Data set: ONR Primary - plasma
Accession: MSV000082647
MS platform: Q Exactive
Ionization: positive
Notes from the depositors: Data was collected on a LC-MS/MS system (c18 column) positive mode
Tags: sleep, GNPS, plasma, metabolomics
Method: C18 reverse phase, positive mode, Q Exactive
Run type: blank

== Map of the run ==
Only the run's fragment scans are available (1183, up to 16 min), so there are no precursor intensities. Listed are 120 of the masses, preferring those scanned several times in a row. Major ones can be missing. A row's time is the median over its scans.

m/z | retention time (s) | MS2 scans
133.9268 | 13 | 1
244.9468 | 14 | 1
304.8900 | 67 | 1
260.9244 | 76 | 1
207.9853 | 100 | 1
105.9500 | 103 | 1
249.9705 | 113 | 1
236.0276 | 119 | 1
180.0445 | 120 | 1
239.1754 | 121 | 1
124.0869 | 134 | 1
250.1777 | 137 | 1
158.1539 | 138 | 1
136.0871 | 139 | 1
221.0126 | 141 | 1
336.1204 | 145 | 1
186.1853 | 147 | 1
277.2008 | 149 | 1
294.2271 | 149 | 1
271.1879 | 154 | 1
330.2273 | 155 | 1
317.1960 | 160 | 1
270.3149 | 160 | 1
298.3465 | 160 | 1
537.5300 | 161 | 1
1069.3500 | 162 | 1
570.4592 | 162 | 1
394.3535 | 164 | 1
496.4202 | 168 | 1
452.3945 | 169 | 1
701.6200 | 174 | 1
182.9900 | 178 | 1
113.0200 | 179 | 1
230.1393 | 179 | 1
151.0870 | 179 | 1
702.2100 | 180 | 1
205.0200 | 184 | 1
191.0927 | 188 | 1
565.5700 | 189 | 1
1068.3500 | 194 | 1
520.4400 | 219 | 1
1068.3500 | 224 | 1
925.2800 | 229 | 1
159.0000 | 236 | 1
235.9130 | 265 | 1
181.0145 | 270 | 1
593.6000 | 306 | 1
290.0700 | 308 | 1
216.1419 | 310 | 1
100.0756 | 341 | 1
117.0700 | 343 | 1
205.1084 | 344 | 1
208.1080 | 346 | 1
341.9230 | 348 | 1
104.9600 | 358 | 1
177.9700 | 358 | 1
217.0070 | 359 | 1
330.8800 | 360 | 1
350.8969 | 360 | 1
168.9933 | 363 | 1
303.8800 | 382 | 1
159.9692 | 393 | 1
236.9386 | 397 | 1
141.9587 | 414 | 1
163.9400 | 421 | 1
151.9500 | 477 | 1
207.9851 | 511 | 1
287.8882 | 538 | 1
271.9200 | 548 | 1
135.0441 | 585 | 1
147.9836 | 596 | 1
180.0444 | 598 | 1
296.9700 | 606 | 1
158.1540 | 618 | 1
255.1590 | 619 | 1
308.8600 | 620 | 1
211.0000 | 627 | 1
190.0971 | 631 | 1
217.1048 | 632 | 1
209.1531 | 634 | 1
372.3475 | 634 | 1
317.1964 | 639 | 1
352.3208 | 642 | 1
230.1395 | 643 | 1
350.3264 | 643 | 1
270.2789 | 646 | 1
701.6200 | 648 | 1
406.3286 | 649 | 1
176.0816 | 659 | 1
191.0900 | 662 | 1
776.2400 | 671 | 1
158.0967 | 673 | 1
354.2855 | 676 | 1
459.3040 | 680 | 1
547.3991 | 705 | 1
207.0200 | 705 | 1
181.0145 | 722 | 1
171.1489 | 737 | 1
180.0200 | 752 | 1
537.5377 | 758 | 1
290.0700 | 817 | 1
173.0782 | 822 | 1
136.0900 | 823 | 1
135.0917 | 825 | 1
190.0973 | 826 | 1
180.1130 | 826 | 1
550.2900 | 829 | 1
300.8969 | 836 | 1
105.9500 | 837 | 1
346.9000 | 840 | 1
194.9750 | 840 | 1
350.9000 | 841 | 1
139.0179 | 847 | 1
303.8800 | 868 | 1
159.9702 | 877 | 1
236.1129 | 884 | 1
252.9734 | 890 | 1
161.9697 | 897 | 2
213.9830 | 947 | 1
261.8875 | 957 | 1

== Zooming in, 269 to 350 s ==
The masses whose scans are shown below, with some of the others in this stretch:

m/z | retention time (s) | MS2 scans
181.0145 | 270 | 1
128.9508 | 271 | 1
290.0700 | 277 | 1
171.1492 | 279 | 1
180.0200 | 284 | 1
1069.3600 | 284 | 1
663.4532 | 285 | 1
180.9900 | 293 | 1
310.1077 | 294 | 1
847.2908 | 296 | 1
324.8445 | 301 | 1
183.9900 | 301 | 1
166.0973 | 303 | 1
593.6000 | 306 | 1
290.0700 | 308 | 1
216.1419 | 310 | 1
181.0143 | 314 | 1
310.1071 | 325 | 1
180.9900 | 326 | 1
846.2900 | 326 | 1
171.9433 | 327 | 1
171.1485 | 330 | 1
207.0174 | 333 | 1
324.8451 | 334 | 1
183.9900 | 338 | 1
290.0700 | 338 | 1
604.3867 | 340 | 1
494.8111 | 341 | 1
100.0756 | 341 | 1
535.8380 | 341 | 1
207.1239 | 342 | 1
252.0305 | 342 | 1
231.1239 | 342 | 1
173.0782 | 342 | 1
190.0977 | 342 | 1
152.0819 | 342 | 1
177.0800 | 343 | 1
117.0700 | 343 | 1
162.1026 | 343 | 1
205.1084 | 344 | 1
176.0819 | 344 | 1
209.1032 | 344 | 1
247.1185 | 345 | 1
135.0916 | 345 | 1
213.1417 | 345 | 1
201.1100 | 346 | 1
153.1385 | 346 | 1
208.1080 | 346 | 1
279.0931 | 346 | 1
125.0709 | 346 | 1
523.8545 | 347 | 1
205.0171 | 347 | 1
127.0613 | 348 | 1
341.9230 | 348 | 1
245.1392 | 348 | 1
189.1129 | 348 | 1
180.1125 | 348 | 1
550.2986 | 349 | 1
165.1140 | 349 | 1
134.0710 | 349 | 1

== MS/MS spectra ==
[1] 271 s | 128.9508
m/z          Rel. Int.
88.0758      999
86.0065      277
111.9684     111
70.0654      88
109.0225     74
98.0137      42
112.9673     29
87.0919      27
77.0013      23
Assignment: No formula scored well. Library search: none.

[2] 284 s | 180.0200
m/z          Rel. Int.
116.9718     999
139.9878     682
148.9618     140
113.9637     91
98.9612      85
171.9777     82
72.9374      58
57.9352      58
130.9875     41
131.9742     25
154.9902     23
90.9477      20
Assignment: Likely inorganic or metal-containing ion.

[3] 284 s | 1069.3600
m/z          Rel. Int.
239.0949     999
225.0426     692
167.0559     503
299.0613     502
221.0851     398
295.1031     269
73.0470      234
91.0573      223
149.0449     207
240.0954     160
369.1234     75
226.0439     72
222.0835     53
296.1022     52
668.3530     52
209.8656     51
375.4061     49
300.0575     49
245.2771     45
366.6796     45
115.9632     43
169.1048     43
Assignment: Likely siloxane background ion.

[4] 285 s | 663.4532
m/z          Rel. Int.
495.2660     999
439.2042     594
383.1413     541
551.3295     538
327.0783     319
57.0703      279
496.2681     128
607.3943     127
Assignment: Likely Tris(2,4-di-tert-butylphenyl)phosphate, CC(C)(C)c1ccc(OP(=O)(Oc2ccc(C(C)(C)C)cc2C(C)(C)C)Oc2ccc(C(C)(C)C)cc2C(C)(C)C)c(C(C)(C)C)c1 or a close isomer (C42H63O4P, [M+H]+). Likely class: Organic phosphoric acids and derivatives.
Peak assignments: 607.3943 C38H56O4P+ (loss of C4H8) | 551.3295 C34H48O4P+ (loss of C8H16) | 495.2660 C30H40O4P+ (loss of C12H24) | 439.2042 C26H32O4P+ | 383.1413 C22H24O4P+ | 57.0703 C4H9+
Ranked candidates for C42H63O4P [M+H]+: Tris(2,4-di-tert-butylphenyl)phosphate, CC(C)(C)c1ccc(OP(=O)(Oc2ccc(C(C)(C)C)cc2C(C)(C)C)Oc2ccc(C(C)(C)C)cc2C(C)(C)C)c(C(C)(C)C)c1 (31%) | tris(3,5-ditert-butylphenyl) phosphate, CC(C)(C)c1cc(OP(=O)(Oc2cc(C(C)(C)C)cc(C(C)(C)C)c2)Oc2cc(C(C)(C)C)cc(C(C)(C)C)c2)cc(C(C)(C)C)c1 (5%) | tris[2-(2,4,4-trimethylpentan-2-yl)phenyl] phosphate, CC(C)(C)CC(C)(C)c1ccccc1OP(=O)(Oc1ccccc1C(C)(C)CC(C)(C)C)Oc1ccccc1C(C)(C)CC(C)(C)C (5%) | not listed (59%)

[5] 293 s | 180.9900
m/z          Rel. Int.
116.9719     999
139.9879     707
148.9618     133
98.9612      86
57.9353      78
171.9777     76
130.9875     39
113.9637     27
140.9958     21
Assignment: Likely inorganic or metal-containing ion.

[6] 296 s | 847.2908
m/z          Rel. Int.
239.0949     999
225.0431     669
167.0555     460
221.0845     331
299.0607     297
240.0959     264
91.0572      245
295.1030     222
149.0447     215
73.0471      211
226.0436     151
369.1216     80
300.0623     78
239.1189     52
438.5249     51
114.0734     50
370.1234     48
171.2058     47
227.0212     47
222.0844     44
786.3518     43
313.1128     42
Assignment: Likely siloxane background ion.

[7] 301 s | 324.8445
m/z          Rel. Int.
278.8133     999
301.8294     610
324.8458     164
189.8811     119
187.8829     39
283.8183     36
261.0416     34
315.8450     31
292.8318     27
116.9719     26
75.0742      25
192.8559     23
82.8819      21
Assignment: Likely inorganic or metal-containing ion.

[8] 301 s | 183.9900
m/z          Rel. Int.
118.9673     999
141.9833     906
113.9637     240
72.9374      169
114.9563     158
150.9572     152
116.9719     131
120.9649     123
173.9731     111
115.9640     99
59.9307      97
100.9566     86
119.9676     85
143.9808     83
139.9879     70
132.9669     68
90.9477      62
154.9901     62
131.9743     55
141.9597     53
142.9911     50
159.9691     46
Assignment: Likely inorganic or metal-containing ion.

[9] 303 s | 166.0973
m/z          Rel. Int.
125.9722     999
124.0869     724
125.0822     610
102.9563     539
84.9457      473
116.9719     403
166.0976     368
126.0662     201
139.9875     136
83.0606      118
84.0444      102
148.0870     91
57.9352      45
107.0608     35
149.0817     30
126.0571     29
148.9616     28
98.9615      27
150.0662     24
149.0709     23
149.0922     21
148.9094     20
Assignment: Best ion formula, uncertain: C8H12N3O+. The call may need more than this one scan. Much of the strong signal is not assigned to this ion.

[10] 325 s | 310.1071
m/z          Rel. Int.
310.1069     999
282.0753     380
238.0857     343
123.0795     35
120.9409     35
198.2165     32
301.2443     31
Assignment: C18H16NO4+; most likely C18H15NO4 as [M+H]+. No structure assigned.
Peak assignments: 310.1069 precursor | 282.0753 C16H12NO4+ (loss of C2H4) | 238.0857 C15H12NO2+ (loss of C3H4O2) | 123.0795 C8H11O+ (loss of C10H5NO3)
Ranked candidates for C18H15NO4 [M+H]+: ethyl 4-(1,3-dioxo-4H-isoquinolin-2-yl)benzoate, CCOC(=O)c1ccc(N2C(=O)Cc3ccccc3C2=O)cc1 (42%) | not listed (58%)

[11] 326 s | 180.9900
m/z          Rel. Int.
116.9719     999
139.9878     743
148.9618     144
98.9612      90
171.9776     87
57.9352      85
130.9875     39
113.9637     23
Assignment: Likely inorganic or metal-containing ion.

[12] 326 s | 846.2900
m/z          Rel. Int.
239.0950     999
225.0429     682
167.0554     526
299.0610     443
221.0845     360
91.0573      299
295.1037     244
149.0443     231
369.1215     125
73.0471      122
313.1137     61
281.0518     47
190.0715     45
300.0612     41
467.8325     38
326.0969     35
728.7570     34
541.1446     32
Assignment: Likely siloxane background ion.

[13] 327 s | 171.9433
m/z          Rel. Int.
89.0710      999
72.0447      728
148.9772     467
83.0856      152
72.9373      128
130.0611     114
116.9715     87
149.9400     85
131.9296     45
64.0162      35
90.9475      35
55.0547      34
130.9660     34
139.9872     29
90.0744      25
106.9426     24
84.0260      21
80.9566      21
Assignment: No formula scored well. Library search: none.

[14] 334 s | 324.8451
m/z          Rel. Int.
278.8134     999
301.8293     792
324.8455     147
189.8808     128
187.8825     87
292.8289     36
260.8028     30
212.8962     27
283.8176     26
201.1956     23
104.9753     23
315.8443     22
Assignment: Likely inorganic or metal-containing ion.

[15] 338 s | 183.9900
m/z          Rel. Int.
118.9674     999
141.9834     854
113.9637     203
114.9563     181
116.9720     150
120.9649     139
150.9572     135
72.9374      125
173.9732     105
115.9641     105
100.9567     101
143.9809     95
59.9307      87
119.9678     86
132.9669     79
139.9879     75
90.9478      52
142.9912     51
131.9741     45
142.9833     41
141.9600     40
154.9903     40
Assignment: Likely inorganic or metal-containing ion.

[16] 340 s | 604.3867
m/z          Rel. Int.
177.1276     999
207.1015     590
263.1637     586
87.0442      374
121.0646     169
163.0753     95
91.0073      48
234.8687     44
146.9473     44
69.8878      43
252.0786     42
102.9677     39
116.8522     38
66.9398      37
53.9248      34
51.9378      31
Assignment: Likely Cc1cc(CCC(=O)OCCOCCOCCOC(=O)CCc2cc(C)c(O)c(C(C)(C)C)c2)cc(C(C)(C)C)c1O (C34H50O8, [M+NH4]+). Likely class: Benzene and substituted derivatives.
Peak assignments: 263.1637 C16H23O3+ | 207.1015 C12H15O3+ | 177.1276 C12H17O+ | 163.0753 C10H11O2+ | 121.0646 C8H9O+ | 87.0442 C4H7O2+
Ranked candidates for C34H50O8 [M+NH4]+: Cc1cc(CCC(=O)OCCOCCOCCOC(=O)CCc2cc(C)c(O)c(C(C)(C)C)c2)cc(C(C)(C)C)c1O (83%) | not listed (17%)

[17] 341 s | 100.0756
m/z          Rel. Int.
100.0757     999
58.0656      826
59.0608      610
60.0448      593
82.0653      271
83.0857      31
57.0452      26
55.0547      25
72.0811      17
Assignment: C5H10NO+; most likely C5H9NO as [M+H]+. No structure assigned.
Peak assignments: 100.0757 precursor | 82.0653 C5H8N+ (loss of H2O) | 60.0448 C2H6NO+ (loss of C3H4) | 58.0656 C3H8N+ (loss of C2H2O)

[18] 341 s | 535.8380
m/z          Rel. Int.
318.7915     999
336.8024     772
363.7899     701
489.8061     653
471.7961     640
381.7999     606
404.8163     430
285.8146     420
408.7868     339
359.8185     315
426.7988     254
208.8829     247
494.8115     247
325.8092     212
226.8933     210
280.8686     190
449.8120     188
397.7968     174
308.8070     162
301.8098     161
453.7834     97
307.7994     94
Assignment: Likely inorganic or metal-containing ion.

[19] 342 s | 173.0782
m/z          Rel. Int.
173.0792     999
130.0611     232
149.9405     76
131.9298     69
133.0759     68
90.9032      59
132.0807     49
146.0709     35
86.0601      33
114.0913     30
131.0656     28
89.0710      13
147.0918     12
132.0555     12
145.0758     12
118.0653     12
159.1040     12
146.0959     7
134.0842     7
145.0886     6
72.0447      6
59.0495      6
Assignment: Best ion formula, uncertain: C6H14NaO4+. This ion alone may not settle the call.

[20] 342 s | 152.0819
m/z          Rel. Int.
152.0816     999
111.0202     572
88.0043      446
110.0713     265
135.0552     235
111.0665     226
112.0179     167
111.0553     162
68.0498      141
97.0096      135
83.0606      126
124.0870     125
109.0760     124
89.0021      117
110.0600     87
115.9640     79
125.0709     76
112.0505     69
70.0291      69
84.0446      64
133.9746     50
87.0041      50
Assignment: Ion formula C7H10N3O+; adduct and structure open.

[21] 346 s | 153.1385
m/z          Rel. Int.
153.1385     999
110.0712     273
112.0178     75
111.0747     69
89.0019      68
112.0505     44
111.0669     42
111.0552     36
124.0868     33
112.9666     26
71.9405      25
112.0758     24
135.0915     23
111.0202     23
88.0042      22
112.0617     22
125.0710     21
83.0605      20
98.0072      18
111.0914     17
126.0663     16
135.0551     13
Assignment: Best ion formula, uncertain: C9H17N2+. The call may need more than this one scan.

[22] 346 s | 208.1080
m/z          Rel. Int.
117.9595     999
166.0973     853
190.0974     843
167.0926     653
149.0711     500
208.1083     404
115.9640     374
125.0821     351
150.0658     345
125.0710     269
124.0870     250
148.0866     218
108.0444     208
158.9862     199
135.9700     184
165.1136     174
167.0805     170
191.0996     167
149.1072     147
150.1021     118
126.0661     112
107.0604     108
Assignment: C10H14N3O2+; most likely C10H13N3O2 as [M+H]+. No structure assigned.
Peak assignments: 208.1083 precursor | 190.0974 C10H12N3O+ (loss of H2O) | 167.0805 C8H11N2O2+ (loss of C2H3N) | 166.0973 C8H12N3O+ (loss of C2H2O) | 150.1021 C8H12N3+ (loss of C2H2O2) | 150.0658 C7H8N3O+ (loss of C3H6O) | 149.1072 C9H13N2+ (loss of CHNO2) | 149.0711 C8H9N2O+ (loss of C2H5NO) | 148.0866 C8H10N3+ (loss of C2H4O2) | 126.0661 C5H8N3O+ (loss of C5H6O) | 125.0710 C6H9N2O+ (loss of C4H5NO) | 124.0870 C6H10N3+ (loss of C4H4O2) | 108.0444 C6H6NO+ (loss of C4H8N2O) | 107.0604 C6H7N2+ (loss of C4H7NO2)

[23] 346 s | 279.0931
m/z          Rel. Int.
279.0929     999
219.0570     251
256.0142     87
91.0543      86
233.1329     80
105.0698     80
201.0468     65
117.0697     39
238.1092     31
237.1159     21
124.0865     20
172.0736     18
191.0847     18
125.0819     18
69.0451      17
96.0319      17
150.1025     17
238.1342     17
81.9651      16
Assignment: Mass differences fit C6H6 to 201.0468. No formula scored well. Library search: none.

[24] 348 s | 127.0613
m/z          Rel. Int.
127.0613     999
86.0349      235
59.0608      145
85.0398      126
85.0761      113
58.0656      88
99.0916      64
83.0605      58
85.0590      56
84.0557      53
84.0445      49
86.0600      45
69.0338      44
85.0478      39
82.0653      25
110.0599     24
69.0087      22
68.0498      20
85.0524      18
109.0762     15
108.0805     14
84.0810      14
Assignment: Ion formula C4H7N4O+; adduct and structure open.

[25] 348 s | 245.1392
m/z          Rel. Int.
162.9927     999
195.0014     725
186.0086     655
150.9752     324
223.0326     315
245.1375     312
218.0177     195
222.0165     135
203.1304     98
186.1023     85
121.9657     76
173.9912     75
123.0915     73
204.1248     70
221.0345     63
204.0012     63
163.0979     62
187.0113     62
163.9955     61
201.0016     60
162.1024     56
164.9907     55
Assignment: No formula scored well. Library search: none.

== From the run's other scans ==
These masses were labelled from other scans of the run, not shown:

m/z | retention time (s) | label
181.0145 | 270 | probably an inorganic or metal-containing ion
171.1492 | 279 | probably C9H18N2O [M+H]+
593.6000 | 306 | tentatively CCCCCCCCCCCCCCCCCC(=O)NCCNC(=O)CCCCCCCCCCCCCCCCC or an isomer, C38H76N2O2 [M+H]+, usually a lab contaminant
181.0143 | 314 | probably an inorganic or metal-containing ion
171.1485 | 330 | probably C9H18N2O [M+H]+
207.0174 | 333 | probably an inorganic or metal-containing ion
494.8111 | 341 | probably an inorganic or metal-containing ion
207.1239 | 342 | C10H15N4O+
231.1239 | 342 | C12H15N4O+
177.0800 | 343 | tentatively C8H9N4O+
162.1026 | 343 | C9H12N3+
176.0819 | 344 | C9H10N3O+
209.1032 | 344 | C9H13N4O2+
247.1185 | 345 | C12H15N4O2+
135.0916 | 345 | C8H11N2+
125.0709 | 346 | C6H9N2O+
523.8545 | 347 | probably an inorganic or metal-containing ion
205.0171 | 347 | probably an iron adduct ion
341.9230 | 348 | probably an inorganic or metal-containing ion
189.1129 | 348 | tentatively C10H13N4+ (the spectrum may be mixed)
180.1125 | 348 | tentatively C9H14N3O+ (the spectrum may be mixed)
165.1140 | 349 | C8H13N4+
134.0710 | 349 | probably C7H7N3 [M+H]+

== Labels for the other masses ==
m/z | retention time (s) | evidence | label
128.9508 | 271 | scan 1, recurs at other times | no label (perhaps background, or a peak's tail)
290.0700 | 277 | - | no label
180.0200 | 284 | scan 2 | probably an inorganic or metal-containing ion
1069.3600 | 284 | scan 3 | probably a siloxane background ion
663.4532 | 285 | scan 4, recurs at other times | likely Tris(2,4-di-tert-butylphenyl)phosphate or an isomer, C42H63O4P [M+H]+, usually a lab contaminant (perhaps background, or a peak's tail)
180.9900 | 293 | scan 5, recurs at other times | probably an inorganic or metal-containing ion (perhaps background, or a peak's tail)
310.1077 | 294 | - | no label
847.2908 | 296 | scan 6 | probably a siloxane background ion
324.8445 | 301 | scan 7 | probably an inorganic or metal-containing ion
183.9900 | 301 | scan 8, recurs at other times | probably an inorganic or metal-containing ion (perhaps background, or a peak's tail)
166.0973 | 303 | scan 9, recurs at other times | tentatively C8H12N3O+ (the spectrum may be mixed) (perhaps background, or a peak's tail)
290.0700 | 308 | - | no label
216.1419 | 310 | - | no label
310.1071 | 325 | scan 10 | probably C18H15NO4 [M+H]+
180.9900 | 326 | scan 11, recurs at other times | probably an inorganic or metal-containing ion (perhaps background, or a peak's tail)
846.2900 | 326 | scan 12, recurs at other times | probably a siloxane background ion (perhaps background, or a peak's tail)
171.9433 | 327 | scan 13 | no label
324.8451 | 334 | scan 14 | probably an inorganic or metal-containing ion
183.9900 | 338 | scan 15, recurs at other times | probably an inorganic or metal-containing ion (perhaps background, or a peak's tail)
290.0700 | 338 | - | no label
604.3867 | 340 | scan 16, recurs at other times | likely Cc1cc(CCC(=O)OCCOCCOCCOC(=O)CCc2cc(C)c(O)c(C(C)(C)C)c2)cc(C(C)(C)C)c1O, C34H50O8 [M+NH4]+, usually a lab contaminant (perhaps background, or a peak's tail)
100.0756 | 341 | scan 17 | probably C5H9NO [M+H]+
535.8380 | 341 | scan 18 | probably an inorganic or metal-containing ion
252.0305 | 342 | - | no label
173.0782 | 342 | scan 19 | tentatively C6H14NaO4+
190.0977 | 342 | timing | probably [M+H-H2O]+ of the molecule that gives 208.1080 (C10H13N3O2)
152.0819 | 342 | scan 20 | probably C7H10N3O+
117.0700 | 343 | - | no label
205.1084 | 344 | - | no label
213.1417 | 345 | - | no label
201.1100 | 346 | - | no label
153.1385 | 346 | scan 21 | tentatively C9H17N2+
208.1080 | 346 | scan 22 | probably C10H13N3O2 [M+H]+
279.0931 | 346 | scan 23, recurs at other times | no label (perhaps background, or a peak's tail)
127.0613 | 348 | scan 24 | probably C4H7N4O+
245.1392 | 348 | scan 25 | no label
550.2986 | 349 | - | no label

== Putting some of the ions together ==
- At 346 s, 2 masses probably come from one molecule, C10H13N3O2: 208.1080 [M+H]+ and 190.0977 [M+H-H2O]+.